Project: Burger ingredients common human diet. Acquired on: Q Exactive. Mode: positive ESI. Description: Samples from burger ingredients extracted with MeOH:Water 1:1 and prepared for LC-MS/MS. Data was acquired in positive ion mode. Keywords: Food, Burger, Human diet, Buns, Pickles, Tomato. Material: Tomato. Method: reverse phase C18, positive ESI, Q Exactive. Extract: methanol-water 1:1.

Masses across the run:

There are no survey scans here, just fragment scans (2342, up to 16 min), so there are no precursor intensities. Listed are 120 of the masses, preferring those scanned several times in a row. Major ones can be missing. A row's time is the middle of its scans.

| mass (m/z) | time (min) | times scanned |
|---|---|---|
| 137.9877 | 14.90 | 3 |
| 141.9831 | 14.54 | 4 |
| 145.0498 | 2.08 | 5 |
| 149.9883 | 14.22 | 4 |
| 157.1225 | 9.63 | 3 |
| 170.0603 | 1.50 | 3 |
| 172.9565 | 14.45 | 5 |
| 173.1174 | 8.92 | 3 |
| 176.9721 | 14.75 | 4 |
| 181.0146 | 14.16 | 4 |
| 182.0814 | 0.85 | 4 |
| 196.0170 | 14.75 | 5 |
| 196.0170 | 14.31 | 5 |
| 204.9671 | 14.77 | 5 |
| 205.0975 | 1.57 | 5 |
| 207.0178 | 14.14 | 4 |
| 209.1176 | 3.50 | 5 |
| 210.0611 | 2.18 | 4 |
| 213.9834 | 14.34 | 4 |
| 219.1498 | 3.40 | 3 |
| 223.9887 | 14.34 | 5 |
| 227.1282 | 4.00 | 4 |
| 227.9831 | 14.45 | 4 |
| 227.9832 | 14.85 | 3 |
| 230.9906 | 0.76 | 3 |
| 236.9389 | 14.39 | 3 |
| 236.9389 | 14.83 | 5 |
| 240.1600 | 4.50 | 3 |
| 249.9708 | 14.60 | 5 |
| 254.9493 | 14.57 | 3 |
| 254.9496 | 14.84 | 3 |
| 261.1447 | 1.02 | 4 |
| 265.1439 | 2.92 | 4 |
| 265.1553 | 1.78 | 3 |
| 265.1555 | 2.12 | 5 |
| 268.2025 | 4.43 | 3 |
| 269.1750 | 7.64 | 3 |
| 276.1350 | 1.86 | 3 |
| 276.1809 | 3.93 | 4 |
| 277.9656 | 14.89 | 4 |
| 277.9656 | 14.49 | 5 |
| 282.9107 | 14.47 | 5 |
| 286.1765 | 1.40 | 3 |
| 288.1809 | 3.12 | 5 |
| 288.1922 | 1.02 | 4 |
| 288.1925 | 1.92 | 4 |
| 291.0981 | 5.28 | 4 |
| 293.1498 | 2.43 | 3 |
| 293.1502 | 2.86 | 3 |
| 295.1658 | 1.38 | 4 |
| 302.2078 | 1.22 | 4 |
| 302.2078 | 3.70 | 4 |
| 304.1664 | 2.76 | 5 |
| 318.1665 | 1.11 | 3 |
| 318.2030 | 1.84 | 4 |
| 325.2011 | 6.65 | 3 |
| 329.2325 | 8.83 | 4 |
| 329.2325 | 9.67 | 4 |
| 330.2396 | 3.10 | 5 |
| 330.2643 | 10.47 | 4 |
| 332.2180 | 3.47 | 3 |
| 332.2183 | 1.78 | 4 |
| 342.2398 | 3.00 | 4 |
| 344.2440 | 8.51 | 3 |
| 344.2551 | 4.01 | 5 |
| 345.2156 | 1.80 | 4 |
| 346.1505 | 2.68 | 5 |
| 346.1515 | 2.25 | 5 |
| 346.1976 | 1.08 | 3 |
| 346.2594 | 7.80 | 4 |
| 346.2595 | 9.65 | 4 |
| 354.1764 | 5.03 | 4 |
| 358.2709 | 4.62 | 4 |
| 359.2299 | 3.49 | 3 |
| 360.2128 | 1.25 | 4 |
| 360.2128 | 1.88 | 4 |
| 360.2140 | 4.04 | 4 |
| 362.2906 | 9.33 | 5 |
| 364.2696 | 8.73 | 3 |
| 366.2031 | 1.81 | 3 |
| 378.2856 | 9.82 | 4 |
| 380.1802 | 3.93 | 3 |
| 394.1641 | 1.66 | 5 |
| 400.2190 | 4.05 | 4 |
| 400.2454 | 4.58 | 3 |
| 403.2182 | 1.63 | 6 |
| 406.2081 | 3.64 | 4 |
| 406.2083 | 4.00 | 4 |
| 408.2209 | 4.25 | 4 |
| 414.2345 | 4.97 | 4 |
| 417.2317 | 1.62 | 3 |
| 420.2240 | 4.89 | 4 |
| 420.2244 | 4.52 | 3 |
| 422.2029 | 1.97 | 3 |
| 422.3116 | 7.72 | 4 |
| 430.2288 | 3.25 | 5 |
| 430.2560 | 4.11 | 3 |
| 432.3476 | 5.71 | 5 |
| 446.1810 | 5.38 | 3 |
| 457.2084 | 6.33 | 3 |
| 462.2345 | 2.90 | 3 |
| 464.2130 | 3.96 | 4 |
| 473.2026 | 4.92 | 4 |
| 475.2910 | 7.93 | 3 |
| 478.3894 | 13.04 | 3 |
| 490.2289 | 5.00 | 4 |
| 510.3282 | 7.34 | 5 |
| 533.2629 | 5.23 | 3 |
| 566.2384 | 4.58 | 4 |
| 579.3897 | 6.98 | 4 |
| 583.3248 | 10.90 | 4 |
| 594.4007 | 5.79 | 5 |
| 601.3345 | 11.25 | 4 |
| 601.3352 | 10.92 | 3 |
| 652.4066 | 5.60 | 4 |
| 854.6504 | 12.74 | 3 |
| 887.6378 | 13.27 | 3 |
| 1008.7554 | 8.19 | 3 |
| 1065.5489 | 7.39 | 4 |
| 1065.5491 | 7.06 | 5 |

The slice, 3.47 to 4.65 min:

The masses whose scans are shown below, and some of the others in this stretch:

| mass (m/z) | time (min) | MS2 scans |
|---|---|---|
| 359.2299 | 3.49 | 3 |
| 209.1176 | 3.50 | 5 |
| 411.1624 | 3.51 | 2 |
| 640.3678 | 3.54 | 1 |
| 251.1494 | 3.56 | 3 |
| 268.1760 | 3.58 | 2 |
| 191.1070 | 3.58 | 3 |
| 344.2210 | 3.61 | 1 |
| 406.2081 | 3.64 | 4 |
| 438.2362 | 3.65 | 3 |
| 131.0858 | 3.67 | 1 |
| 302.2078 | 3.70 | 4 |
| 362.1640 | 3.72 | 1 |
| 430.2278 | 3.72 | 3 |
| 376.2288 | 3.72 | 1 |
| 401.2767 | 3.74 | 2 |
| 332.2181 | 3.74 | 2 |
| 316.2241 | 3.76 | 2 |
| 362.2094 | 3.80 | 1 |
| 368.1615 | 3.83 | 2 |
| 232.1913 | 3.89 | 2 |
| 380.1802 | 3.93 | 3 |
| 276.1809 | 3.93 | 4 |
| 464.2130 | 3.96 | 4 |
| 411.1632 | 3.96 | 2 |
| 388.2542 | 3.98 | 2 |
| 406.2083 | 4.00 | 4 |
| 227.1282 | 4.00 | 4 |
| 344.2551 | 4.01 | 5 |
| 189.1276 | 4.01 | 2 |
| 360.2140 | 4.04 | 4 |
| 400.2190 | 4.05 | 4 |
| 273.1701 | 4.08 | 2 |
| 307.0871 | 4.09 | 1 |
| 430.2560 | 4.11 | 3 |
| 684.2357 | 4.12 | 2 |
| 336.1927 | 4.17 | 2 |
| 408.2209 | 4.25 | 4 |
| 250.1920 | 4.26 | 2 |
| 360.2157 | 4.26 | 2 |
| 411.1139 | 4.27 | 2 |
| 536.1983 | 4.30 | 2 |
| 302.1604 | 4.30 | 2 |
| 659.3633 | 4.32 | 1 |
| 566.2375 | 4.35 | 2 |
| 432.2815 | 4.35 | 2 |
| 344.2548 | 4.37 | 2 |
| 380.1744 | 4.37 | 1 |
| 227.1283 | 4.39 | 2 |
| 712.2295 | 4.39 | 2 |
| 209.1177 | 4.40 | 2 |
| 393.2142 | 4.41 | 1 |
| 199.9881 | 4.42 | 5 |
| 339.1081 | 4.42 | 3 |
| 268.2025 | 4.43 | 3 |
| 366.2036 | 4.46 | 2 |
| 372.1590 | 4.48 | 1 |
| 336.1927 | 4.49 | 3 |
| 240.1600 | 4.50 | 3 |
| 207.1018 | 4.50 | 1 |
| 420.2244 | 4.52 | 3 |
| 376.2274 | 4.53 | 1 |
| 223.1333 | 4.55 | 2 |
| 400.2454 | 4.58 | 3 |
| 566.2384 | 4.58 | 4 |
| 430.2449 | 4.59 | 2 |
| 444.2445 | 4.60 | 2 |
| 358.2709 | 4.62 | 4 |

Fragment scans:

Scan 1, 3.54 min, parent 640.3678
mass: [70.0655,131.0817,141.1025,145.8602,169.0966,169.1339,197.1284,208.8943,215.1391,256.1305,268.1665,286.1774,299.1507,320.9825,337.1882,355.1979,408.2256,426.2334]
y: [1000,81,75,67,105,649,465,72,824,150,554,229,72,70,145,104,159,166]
C29H50N7O9+; most likely C29H49N7O9 as [M+H]+. No structure assigned.
Fragment ions: 408.2256: C19H30N5O5+ | 337.1882: C16H25N4O4+ | 299.1507: C16H19N4O2+ | 268.1665: C13H22N3O3+ | 215.1391: C10H19N2O3+ | 197.1284: C10H17N2O2+ | 169.1339: C9H17N2O+ | 169.0966: C8H13N2O2+ | 141.1025: C7H13N2O+ | 131.0817: C5H11N2O2+ | 70.0655: C4H8N+

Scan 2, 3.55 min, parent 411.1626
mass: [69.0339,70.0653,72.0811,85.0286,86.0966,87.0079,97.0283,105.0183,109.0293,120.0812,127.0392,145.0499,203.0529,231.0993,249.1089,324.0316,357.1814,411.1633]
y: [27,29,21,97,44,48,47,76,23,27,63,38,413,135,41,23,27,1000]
Mass differences fit C6H12O6 to 231.0993. Fragments with one fitting formula: 145.0499 C6H9O4+, 127.0392 C6H7O3+, 120.0812 C8H10N+, 105.0183 C3H5O4+, 97.0283 C5H5O2+, 87.0079 C3H3O3+, 86.0966 C5H12N+, 85.0286 C4H5O2+, 72.0811 C4H10N+, 70.0653 C4H8N+, 69.0339 C4H5O+.

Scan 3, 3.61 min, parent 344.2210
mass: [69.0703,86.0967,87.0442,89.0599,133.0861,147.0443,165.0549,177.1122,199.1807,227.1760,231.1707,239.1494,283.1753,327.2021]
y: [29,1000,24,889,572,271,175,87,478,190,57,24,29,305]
Fragments with one fitting formula: 133.0861 C6H13O3+, 89.0599 C4H9O2+, 86.0967 C5H12N+. Commonly read as 133.0861 (polyethylene glycol unit), 89.0599 (polyethylene glycol unit), 86.0967 (leucine or isoleucine immonium), though other structures fit.

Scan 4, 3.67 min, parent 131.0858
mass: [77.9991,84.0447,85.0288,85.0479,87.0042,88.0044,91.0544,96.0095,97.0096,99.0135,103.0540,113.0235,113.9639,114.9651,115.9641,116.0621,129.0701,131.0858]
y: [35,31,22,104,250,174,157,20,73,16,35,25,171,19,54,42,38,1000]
Composition C10H11+; not identified further.

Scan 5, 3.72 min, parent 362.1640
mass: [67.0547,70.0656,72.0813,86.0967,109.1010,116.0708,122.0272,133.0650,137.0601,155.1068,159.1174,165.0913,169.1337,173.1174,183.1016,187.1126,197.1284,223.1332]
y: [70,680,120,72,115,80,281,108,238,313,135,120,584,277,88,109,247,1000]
Fragments with one fitting formula: 173.1174 C9H17O3+, 169.1337 C9H17N2O+, 159.1174 C12H15+, 155.1068 C9H15O2+, 137.0601 C8H9O2+, 116.0708 C5H10NO2+, 109.1010 C8H13+, 86.0967 C5H12N+, 72.0813 C4H10N+, 70.0656 C4H8N+, 67.0547 C5H7+. Commonly read as 70.0656 (proline immonium), though other structures fit.

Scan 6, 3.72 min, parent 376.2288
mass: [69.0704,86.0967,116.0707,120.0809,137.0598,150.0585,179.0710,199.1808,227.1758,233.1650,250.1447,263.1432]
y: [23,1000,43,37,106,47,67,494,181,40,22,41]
Tentatively Leu-Ile-Met, CCC(C)C(NC(=O)C(N)CC(C)C)C(=O)NC(CCSC)C(=O)O or a related isomer (C17H33N3O4S, [M+H]+).
Fragment ions: 263.1432: C11H23N2O3S+ (loss of C6H11NO) | 227.1758: C12H23N2O2+ (loss of C5H11NO2S) | 199.1808: C11H23N2O+ (loss of C6H11NO3S) | 179.0710: C10H11O3+ | 150.0585: C5H12NO2S+ | 137.0598: C8H9O2+ | 116.0707: C5H10NO2+ | 86.0967: C5H12N+

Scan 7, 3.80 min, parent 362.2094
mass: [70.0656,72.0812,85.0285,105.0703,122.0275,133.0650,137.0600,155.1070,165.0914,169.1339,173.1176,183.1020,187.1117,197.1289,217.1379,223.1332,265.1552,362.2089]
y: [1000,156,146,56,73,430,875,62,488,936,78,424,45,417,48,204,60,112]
Fragments with one fitting formula: 173.1176 C9H17O3+, 169.1339 C9H17N2O+, 165.0914 C10H13O2+, 155.1070 C9H15O2+, 105.0703 C8H9+, 85.0285 C4H5O2+, 72.0812 C4H10N+, 70.0656 C4H8N+. Commonly read as 70.0656 (proline immonium), though other structures fit.

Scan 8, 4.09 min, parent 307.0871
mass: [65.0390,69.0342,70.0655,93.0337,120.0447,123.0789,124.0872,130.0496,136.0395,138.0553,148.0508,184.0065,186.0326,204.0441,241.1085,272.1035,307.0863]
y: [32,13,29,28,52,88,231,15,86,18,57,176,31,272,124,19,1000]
[M+H]+ of C13H14N4O3S, probably Cc1cc(C)nc(NS(=O)(=O)c2ccc(NC=O)cc2)n1.
Fragment ions: 307.0863: C13H15N4O3S+ precursor | 241.1085: C13H13N4O+ (loss of H2O2S) | 204.0441: C6H10N3O3S+ (loss of C7H5N) | 186.0326: C6H8N3O2S+ (*S(=O)(=O)Nc1nc(C)cc(C)n1) | 184.0065: C7H6NO3S+ (*S(=O)(=O)c1ccc(NC=O)cc1) | 148.0508: C7H6N3O+ (loss of C6H9NO2S) | 138.0553: C7H8NO2+ (loss of C6H7N3OS) | 136.0395: C7H6NO2+ (loss of C6H9N3OS) | 130.0496: C5H8NO3+ (loss of C8H7N3S) | 124.0872: C6H10N3+ (*Nc1nc(C)cc(C)n1) | 123.0789: C6H9N3+• | 120.0447: C7H6NO+ (*c1ccc(NC=O)cc1) | 93.0337: C6H5O+ | 70.0655: C4H8N+ | 69.0342: C4H5O+ | 65.0390: C5H5+
Ranked candidates for C13H14N4O3S [M+H]+: Cc1cc(C)nc(NS(=O)(=O)c2ccc(NC=O)cc2)n1, p=0.73 | something else, p=0.27

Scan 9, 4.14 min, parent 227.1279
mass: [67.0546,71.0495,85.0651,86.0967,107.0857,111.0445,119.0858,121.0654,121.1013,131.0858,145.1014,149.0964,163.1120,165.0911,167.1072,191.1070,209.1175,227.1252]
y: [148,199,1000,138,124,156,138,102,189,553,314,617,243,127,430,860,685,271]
Mass differences fit H2O to 209.1175, 2 H2O to 191.1070, C2H4O2 to 167.1072, CH2O2 + H2O to 163.1120. Fragments with one fitting formula: 167.1072 C10H15O2+, 163.1120 C11H15O+, 149.0964 C10H13O+, 121.1013 C9H13+, 121.0654 C8H9O+, 119.0858 C9H11+, 111.0445 C6H7O2+, 107.0857 C8H11+, 86.0967 C5H12N+, 85.0651 C5H9O+, 71.0495 C4H7O+, 67.0546 C5H7+.

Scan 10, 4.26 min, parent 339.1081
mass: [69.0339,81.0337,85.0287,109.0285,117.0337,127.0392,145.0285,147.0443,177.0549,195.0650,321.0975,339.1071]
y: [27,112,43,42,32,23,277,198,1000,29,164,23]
Tentatively HY-N2723, COc1cc(C=CC(=O)OCC2OC(O)C(O)C(O)C2O)ccc1O or a related isomer (C16H20O9, [M+H-H2O]+). Class: Cinnamic acids and derivatives.
Fragment ions: 339.1071: C16H19O8+ precursor | 321.0975: C16H17O7+ (loss of H2O) | 177.0549: C10H9O3+ (loss of C6H10O5) | 147.0443: C9H7O2+ (loss of C7H12O6) | 145.0285: C9H5O2+ (loss of C7H14O6) | 109.0285: C6H5O2+ | 85.0287: C4H5O2+ | 81.0337: C5H5O+
Ranked candidates for C16H20O9 [M+H-H2O]+: HY-N2723, COc1cc(C=CC(=O)OCC2OC(O)C(O)C(O)C2O)ccc1O, p=0.19 | Feruloyl Hexoside, COc1cc(C=CC(=O)OC2OC(CO)C(O)C(O)C2O)ccc1O, p=0.14 | something else, p=0.67

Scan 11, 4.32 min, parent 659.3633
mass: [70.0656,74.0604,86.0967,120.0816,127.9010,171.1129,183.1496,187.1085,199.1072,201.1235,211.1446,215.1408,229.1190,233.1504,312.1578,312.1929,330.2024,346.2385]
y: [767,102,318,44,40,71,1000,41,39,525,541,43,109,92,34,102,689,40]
Best ion formula, uncertain: C29H51N6O11+. This spectrum alone may not be enough to confirm it.
Fragment ions: 346.2385: C21H32NO3+ | 330.2024: C15H28N3O5+ | 312.1929: C15H26N3O4+ | 211.1446: C11H19N2O2+ | 201.1235: C9H17N2O3+ | 187.1085: C8H15N2O3+ | 183.1496: C10H19N2O+ | 171.1129: C8H15N2O2+ | 120.0816: C8H10N+ | 86.0967: C5H12N+ | 74.0604: C3H8NO+ | 70.0656: C4H8N+

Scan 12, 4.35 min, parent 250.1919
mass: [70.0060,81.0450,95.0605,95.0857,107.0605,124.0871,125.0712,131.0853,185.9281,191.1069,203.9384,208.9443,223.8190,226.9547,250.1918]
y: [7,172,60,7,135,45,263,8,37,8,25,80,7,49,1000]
Best ion formula, uncertain: C14H24N3O+.
Fragment ions: 250.1918: C14H24N3O+ precursor | 125.0712: C6H9N2O+ (loss of C8H15N) | 124.0871: C6H10N3+ (loss of C8H14O) | 107.0605: C6H7N2+ (loss of C8H17NO) | 95.0605: C5H7N2+ (loss of C9H17NO) | 81.0450: C4H5N2+ (loss of C10H19NO)

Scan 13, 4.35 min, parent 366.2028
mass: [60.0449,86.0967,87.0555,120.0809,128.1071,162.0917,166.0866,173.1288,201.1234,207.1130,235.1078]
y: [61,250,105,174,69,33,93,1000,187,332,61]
Tentatively Ser-Leu-Phe, CC(C)CC(NC(=O)C(N)CO)C(=O)NC(Cc1ccccc1)C(=O)O or a related isomer (C18H27N3O5, [M+H]+).
Fragment ions: 235.1078: C12H15N2O3+ (loss of C6H13NO2) | 207.1130: C11H15N2O2+ (loss of C7H13NO3) | 201.1234: C9H17N2O3+ (loss of C9H11NO2) | 173.1288: C8H17N2O2+ (loss of C10H11NO3) | 166.0866: C9H12NO2+ | 128.1071: C7H14NO+ | 120.0809: C8H10N+ | 87.0555: C3H7N2O+ | 86.0967: C5H12N+ | 60.0449: C2H6NO+
Ranked candidates for C18H27N3O5 [M+H]+: Ser-Leu-Phe, CC(C)CC(NC(=O)C(N)CO)C(=O)NC(Cc1ccccc1)C(=O)O, p=0.26 | Ser-Ile-Phe, CCC(C)C(NC(=O)C(N)CO)C(=O)NC(Cc1ccccc1)C(=O)O, p=0.07 | something else, p=0.67

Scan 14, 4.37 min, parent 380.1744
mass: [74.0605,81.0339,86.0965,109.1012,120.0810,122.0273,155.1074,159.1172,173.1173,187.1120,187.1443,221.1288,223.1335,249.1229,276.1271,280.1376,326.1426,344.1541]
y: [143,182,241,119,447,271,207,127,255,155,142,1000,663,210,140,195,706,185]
Mass differences fit 2 H2O to 344.1541, 3 H2O to 326.1426. Fragments with one fitting formula: 173.1173 C9H17O3+, 159.1172 C12H15+, 155.1074 C9H15O2+, 120.0810 C8H10N+, 109.1012 C8H13+, 86.0965 C5H12N+, 81.0339 C5H5O+, 74.0605 C3H8NO+. Commonly read as 120.0810 (phenylalanine immonium), 86.0965 (leucine or isoleucine immonium), though other structures fit.

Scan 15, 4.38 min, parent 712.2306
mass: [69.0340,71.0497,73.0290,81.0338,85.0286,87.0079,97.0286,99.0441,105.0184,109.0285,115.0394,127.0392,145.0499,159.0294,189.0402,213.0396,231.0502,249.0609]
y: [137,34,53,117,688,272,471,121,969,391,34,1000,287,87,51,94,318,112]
C28H42NO20+; most likely C28H38O20 as [M+NH4]+. No structure assigned.
Fragment ions: 249.0609: C9H13O8+ | 231.0502: C9H11O7+ | 213.0396: C9H9O6+ | 189.0402: C7H9O6+ | 159.0294: C6H7O5+ | 145.0499: C6H9O4+ | 127.0392: C6H7O3+ | 109.0285: C6H5O2+ | 105.0184: C3H5O4+ | 99.0441: C5H7O2+ | 97.0286: C5H5O2+ | 87.0079: C3H3O3+ | 85.0286: C4H5O2+ | 81.0338: C5H5O+ | 73.0290: C3H5O2+ | 69.0340: C4H5O+

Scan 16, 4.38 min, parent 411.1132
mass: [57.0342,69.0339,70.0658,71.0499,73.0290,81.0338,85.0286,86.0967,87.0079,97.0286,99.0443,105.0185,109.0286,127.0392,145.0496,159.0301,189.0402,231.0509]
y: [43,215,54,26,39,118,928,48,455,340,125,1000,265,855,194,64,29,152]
Best ion formula, uncertain: C15H23O13+.
Fragment ions: 231.0509: C9H11O7+ (loss of C6H12O6) | 145.0496: C6H9O4+ | 127.0392: C6H7O3+ | 109.0286: C6H5O2+ | 105.0185: C3H5O4+ | 99.0443: C5H7O2+ | 97.0286: C5H5O2+ | 87.0079: C3H3O3+ | 85.0286: C4H5O2+ | 81.0338: C5H5O+ | 69.0339: C4H5O+ | 57.0342: C3H5O+
Ranked candidates for C15H24O14 [M+H-H2O]+: O=C(O)CC(=O)OCC1OC(OC2C(CO)OC(O)C(O)C2O)C(O)C(O)C1O (in silico), p=0.11 | O=C(O)CC(=O)OCC1OC(OCC2OC(O)C(O)C(O)C2O)C(O)C(O)C1O (in silico), p=0.06 | something else, p=0.83

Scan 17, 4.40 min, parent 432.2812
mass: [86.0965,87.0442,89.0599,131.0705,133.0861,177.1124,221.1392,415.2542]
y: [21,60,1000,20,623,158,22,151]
[M+NH4]+ of C18H38O10, probably Nonaethylene glycol, OCCOCCOCCOCCOCCOCCOCCOCCOCCO.
Fragment ions: 415.2542: C18H39O10+ (loss of NH3) | 177.1124: C8H17O4+ (*CCOCCOCCOCCO) | 133.0861: C6H13O3+ (*CCOCCOCCO) | 89.0599: C4H9O2+ (*CCOCCO) | 87.0442: C4H7O2+
Ranked candidates for C18H38O10 [M+NH4]+: Nonaethylene glycol, OCCOCCOCCOCCOCCOCCOCCOCCOCCO, p=0.88 | something else, p=0.12

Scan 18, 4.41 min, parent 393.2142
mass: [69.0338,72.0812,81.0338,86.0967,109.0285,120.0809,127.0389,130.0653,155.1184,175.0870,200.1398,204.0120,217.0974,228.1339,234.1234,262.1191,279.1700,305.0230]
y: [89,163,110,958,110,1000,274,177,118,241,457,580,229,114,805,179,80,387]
Tentatively Asn-Ile-Phe, CCC(C)C(NC(=O)C(N)CC(N)=O)C(=O)NC(Cc1ccccc1)C(=O)O or a related isomer (C19H28N4O5, [M+H]+).
Fragment ions: 279.1700: C15H23N2O3+ (loss of C4H6N2O2) | 262.1191: C13H16N3O3+ (loss of C6H13NO2) | 234.1234: C12H16N3O2+ (loss of C7H13NO3) | 228.1339: C10H18N3O3+ (loss of C9H11NO2) | 217.0974: C12H13N2O2+ (loss of C7H16N2O3) | 200.1398: C9H18N3O2+ (loss of C10H11NO3) | 175.0870: C10H11N2O+ | 155.1184: C8H15N2O+ | 130.0653: C9H8N+ | 127.0389: C6H7O3+ | 120.0809: C8H10N+ | 109.0285: C6H5O2+ | 86.0967: C5H12N+ | 81.0338: C5H5O+ | 72.0812: C4H10N+ | 69.0338: C4H5O+

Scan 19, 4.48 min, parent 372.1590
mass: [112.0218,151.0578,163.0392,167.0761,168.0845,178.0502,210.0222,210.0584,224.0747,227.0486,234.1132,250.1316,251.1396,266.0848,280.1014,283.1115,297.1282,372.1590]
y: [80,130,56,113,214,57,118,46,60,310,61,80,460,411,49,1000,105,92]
Ranked ion formulas (unconfirmed): C16H26N3O5S+ 0.54. If right, neutral C16H25N3O5S, [M+H]+. If C16H26N3O5S+: assigned ions: 297.1282 C14H21N2O3S+, 283.1115 C13H19N2O3S+, 280.1014 C14H18NO3S+, 266.0848 C13H16NO3S+, 251.1396 C13H19N2O3+, 234.1132 C13H16NO3+, 227.0486 C9H11N2O3S+, 224.0747 C11H14NO2S+, 210.0584 C10H12NO2S+, 210.0222 C9H8NO3S+, 178.0502 C9H8NO3+, 168.0845 C9H14NS+, 163.0392 C9H7O3+, 151.0578 C9H11S+, 112.0218 C5H6NS+.

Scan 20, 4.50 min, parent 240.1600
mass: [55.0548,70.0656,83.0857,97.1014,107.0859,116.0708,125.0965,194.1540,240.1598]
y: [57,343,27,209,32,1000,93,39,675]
Level 3: related to the [M+H-H2O]+ ion of 3-hydroxylauroyl proline, CCCCCCCCCC(O)CC(=O)N1CCCC1C(=O)O, with -C4H8 (-56.0626 Da). That gives C13H22NO3+. The formula is firmer than the structure.
Fragment ions: 240.1598: C13H22NO3+ precursor | 194.1540: C12H20NO+ (loss of CH2O2) | 125.0965: C8H13O+ (loss of C5H9NO2) | 116.0708: C5H10NO2+ (loss of C8H12O) | 107.0859: C8H11+ (loss of C5H11NO3) | 97.1014: C7H13+ (loss of C6H9NO3) | 83.0857: C6H11+ (loss of C7H11NO3) | 70.0656: C4H8N+ (loss of C9H14O3) | 55.0548: C4H7+ (loss of C9H15NO3)

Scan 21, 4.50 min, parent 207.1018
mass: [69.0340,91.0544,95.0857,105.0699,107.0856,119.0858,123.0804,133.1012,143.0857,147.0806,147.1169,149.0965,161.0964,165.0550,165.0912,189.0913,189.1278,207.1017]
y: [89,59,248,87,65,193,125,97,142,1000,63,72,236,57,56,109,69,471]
Composition C12H15O3+; not identified further.
Fragment ions: 207.1017: C12H15O3+ precursor | 189.0913: C12H13O2+ (loss of H2O) | 165.0912: C10H13O2+ (loss of C2H2O) | 165.0550: C9H9O3+ (loss of C3H6) | 161.0964: C11H13O+ (loss of CH2O2) | 149.0965: C10H13O+ (loss of C2H2O2) | 147.0806: C10H11O+ (loss of C2H4O2) | 143.0857: C11H11+ (loss of CH2O2 + H2O) | 133.1012: C10H13+ (loss of C2H2O3) | 123.0804: C8H11O+ (loss of C4H4O2) | 119.0858: C9H11+ (loss of C3H4O3) | 107.0856: C8H11+ (loss of C4H4O3) | 105.0699: C8H9+ (loss of C4H6O3) | 95.0857: C7H11+ (loss of C5H4O3) | 91.0544: C7H7+ (loss of C5H8O3) | 69.0340: C4H5O+ (loss of C8H10O2)

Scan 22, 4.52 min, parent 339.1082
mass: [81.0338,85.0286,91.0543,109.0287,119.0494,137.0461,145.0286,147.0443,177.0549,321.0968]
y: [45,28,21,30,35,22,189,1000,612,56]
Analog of 3-[4-[(2S,3R,4S,5S,6R)-3,4,5-trihydroxy-6-(hydroxymethyl)oxan-2-yl]oxyphenyl]prop-2-enoic acid (O=C(O)C=Cc1ccc(OC2OC(CO)C(O)C(O)C2O)cc1); mass difference +12.0000, +C. That gives C16H18O8 ([M+H]+). Treat the relationship as a lead only.
Fragment ions: 177.0549: C10H9O3+ (loss of C6H10O5) | 147.0443: C9H7O2+ (loss of C7H12O6) | 119.0494: C8H7O+ | 109.0287: C6H5O2+ | 91.0543: C7H7+ | 85.0286: C4H5O2+ | 81.0338: C5H5O+

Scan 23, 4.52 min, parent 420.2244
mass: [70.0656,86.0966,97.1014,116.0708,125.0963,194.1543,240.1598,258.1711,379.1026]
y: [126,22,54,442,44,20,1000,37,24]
C19H34NO9+; most likely C19H33NO9 as [M+H]+. No structure assigned. Class: Fatty Acyls.
Fragment ions: 240.1598: C13H22NO3+ (loss of C6H12O6) | 125.0963: C8H13O+ | 116.0708: C5H10NO2+ | 97.1014: C7H13+ | 70.0656: C4H8N+

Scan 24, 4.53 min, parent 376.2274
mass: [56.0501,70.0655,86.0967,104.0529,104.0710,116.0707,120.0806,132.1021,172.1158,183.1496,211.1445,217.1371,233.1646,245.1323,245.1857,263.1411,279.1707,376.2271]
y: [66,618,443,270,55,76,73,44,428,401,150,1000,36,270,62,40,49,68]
Fragments with one fitting formula: 120.0806 C8H10N+, 116.0707 C5H10NO2+, 104.0710 C4H10NO2+, 86.0967 C5H12N+, 70.0655 C4H8N+, 56.0501 C3H6N+. Commonly read as 86.0967 (leucine or isoleucine immonium), 70.0655 (proline immonium), though other structures fit. Ranked ion formulas (unconfirmed): C17H34N3O4S+ 0.16.

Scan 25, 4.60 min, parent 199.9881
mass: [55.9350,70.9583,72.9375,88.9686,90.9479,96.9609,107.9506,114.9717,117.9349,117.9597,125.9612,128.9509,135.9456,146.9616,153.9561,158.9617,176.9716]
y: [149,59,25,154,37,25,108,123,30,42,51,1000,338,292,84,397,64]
Likely inorganic or metal-containing ion.

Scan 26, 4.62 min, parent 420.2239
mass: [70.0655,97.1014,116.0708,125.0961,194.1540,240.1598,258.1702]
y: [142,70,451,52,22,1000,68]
C19H34NO9+; most likely C19H33NO9 as [M+H]+. No structure assigned. Class: Fatty Acyls.
Fragment ions: 258.1702: C13H24NO4+ (loss of C6H10O5) | 240.1598: C13H22NO3+ (loss of C6H12O6) | 125.0961: C8H13O+ | 116.0708: C5H10NO2+ | 97.1014: C7H13+ | 70.0655: C4H8N+

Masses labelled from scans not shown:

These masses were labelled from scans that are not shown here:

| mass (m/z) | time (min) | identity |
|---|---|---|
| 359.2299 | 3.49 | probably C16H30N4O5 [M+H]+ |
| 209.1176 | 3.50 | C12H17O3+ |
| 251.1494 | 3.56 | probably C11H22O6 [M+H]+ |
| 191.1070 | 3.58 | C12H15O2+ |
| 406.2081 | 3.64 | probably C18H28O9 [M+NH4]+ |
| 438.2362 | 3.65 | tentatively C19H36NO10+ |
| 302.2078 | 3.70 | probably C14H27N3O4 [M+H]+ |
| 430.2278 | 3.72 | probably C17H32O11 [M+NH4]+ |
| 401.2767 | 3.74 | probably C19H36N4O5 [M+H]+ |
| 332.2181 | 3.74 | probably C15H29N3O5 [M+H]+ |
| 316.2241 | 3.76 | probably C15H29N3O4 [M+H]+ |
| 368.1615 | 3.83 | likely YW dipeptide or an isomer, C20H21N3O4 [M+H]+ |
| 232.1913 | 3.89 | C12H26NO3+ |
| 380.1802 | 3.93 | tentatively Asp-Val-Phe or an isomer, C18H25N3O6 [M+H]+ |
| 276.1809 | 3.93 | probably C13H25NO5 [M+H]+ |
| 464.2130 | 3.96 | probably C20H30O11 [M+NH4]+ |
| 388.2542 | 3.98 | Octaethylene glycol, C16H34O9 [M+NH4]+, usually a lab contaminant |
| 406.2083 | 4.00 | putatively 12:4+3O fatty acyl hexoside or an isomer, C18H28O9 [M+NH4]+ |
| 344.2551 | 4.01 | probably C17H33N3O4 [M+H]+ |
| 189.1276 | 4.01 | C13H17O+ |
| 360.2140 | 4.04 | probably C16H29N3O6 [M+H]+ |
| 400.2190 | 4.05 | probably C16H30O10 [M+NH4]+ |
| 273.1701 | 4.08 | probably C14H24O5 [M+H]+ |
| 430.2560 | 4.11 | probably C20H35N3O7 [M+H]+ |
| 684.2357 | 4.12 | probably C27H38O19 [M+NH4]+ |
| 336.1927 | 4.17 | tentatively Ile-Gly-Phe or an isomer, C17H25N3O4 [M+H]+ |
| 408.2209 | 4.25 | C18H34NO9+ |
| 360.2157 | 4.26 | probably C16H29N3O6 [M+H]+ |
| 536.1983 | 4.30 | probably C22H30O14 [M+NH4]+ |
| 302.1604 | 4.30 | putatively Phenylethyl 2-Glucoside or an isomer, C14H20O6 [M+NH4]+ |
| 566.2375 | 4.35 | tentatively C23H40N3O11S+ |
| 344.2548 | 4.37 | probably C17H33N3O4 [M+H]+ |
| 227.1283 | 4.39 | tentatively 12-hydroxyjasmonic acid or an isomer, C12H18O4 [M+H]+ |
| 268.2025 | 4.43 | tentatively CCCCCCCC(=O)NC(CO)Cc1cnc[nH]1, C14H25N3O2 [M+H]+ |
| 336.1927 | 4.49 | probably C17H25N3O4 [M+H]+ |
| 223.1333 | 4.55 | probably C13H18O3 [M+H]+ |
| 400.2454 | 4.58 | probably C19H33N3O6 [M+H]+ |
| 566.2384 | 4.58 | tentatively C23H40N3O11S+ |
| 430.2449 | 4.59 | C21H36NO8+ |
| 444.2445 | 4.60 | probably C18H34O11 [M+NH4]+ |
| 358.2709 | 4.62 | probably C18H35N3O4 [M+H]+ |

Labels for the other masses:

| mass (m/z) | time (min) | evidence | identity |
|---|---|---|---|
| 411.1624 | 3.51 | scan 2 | unknown |
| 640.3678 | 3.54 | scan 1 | probably C29H49N7O9 [M+H]+ |
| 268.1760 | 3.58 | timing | probably [M+NH4]+ of the molecule that gives 251.1494 (C11H22O6) |
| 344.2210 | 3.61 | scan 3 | unknown |
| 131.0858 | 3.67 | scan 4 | probably C10H11+ |
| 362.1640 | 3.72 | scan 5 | unknown |
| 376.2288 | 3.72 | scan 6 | tentatively Leu-Ile-Met or an isomer, C17H33N3O4S [M+H]+ |
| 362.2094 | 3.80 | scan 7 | unknown |
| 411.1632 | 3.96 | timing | probably [M+Na]+ of the molecule that gives 406.2083 (putatively 12:4+3O fatty acyl hexoside or an isomer) |
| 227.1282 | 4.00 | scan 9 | unknown |
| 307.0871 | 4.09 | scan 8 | likely Cc1cc(C)nc(NS(=O)(=O)c2ccc(NC=O)cc2)n1, C13H14N4O3S [M+H]+ |
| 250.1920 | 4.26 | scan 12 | tentatively C14H24N3O+ |
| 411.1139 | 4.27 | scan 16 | tentatively C15H23O13+ |
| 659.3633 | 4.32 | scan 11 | tentatively C29H51N6O11+ |
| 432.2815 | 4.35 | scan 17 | likely Nonaethylene glycol, C18H38O10 [M+NH4]+, usually a lab contaminant |
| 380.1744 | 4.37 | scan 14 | unknown |
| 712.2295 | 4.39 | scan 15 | probably C28H38O20 [M+NH4]+ |
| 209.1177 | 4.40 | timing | probably [M+H-H2O]+ of the molecule that gives 227.1283 (tentatively 12-hydroxyjasmonic acid or an isomer) |
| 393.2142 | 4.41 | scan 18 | tentatively Asn-Ile-Phe or an isomer, C19H28N4O5 [M+H]+ |
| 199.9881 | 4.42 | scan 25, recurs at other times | probably an inorganic or metal-containing ion (perhaps background, or a peak's tail) |
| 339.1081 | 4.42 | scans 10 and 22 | tentatively HY-N2723 or an isomer, C16H20O9 [M+H-H2O]+ |
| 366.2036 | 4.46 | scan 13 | tentatively Ser-Leu-Phe or an isomer, C18H27N3O5 [M+H]+ |
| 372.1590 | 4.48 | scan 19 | unknown |
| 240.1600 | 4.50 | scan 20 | C13H22NO3+ |
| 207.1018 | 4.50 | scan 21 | C12H15O3+ |
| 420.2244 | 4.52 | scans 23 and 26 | probably C19H33NO9 [M+H]+ |
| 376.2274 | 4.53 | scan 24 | unknown |

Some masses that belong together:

- At 3.56 min, 2 masses probably come from one molecule, C11H22O6: 251.1494 [M+H]+ and 268.1760 [M+NH4]+.
- At 4.00 min, 2 masses probably come from one molecule, putatively 12:4+3O fatty acyl hexoside or an isomer (C18H28O9): 406.2083 [M+NH4]+ and 411.1632 [M+Na]+.
- At 4.39 min, 2 masses probably come from one molecule, tentatively 12-hydroxyjasmonic acid or an isomer (C12H18O4): 227.1283 [M+H]+ and 209.1177 [M+H-H2O]+.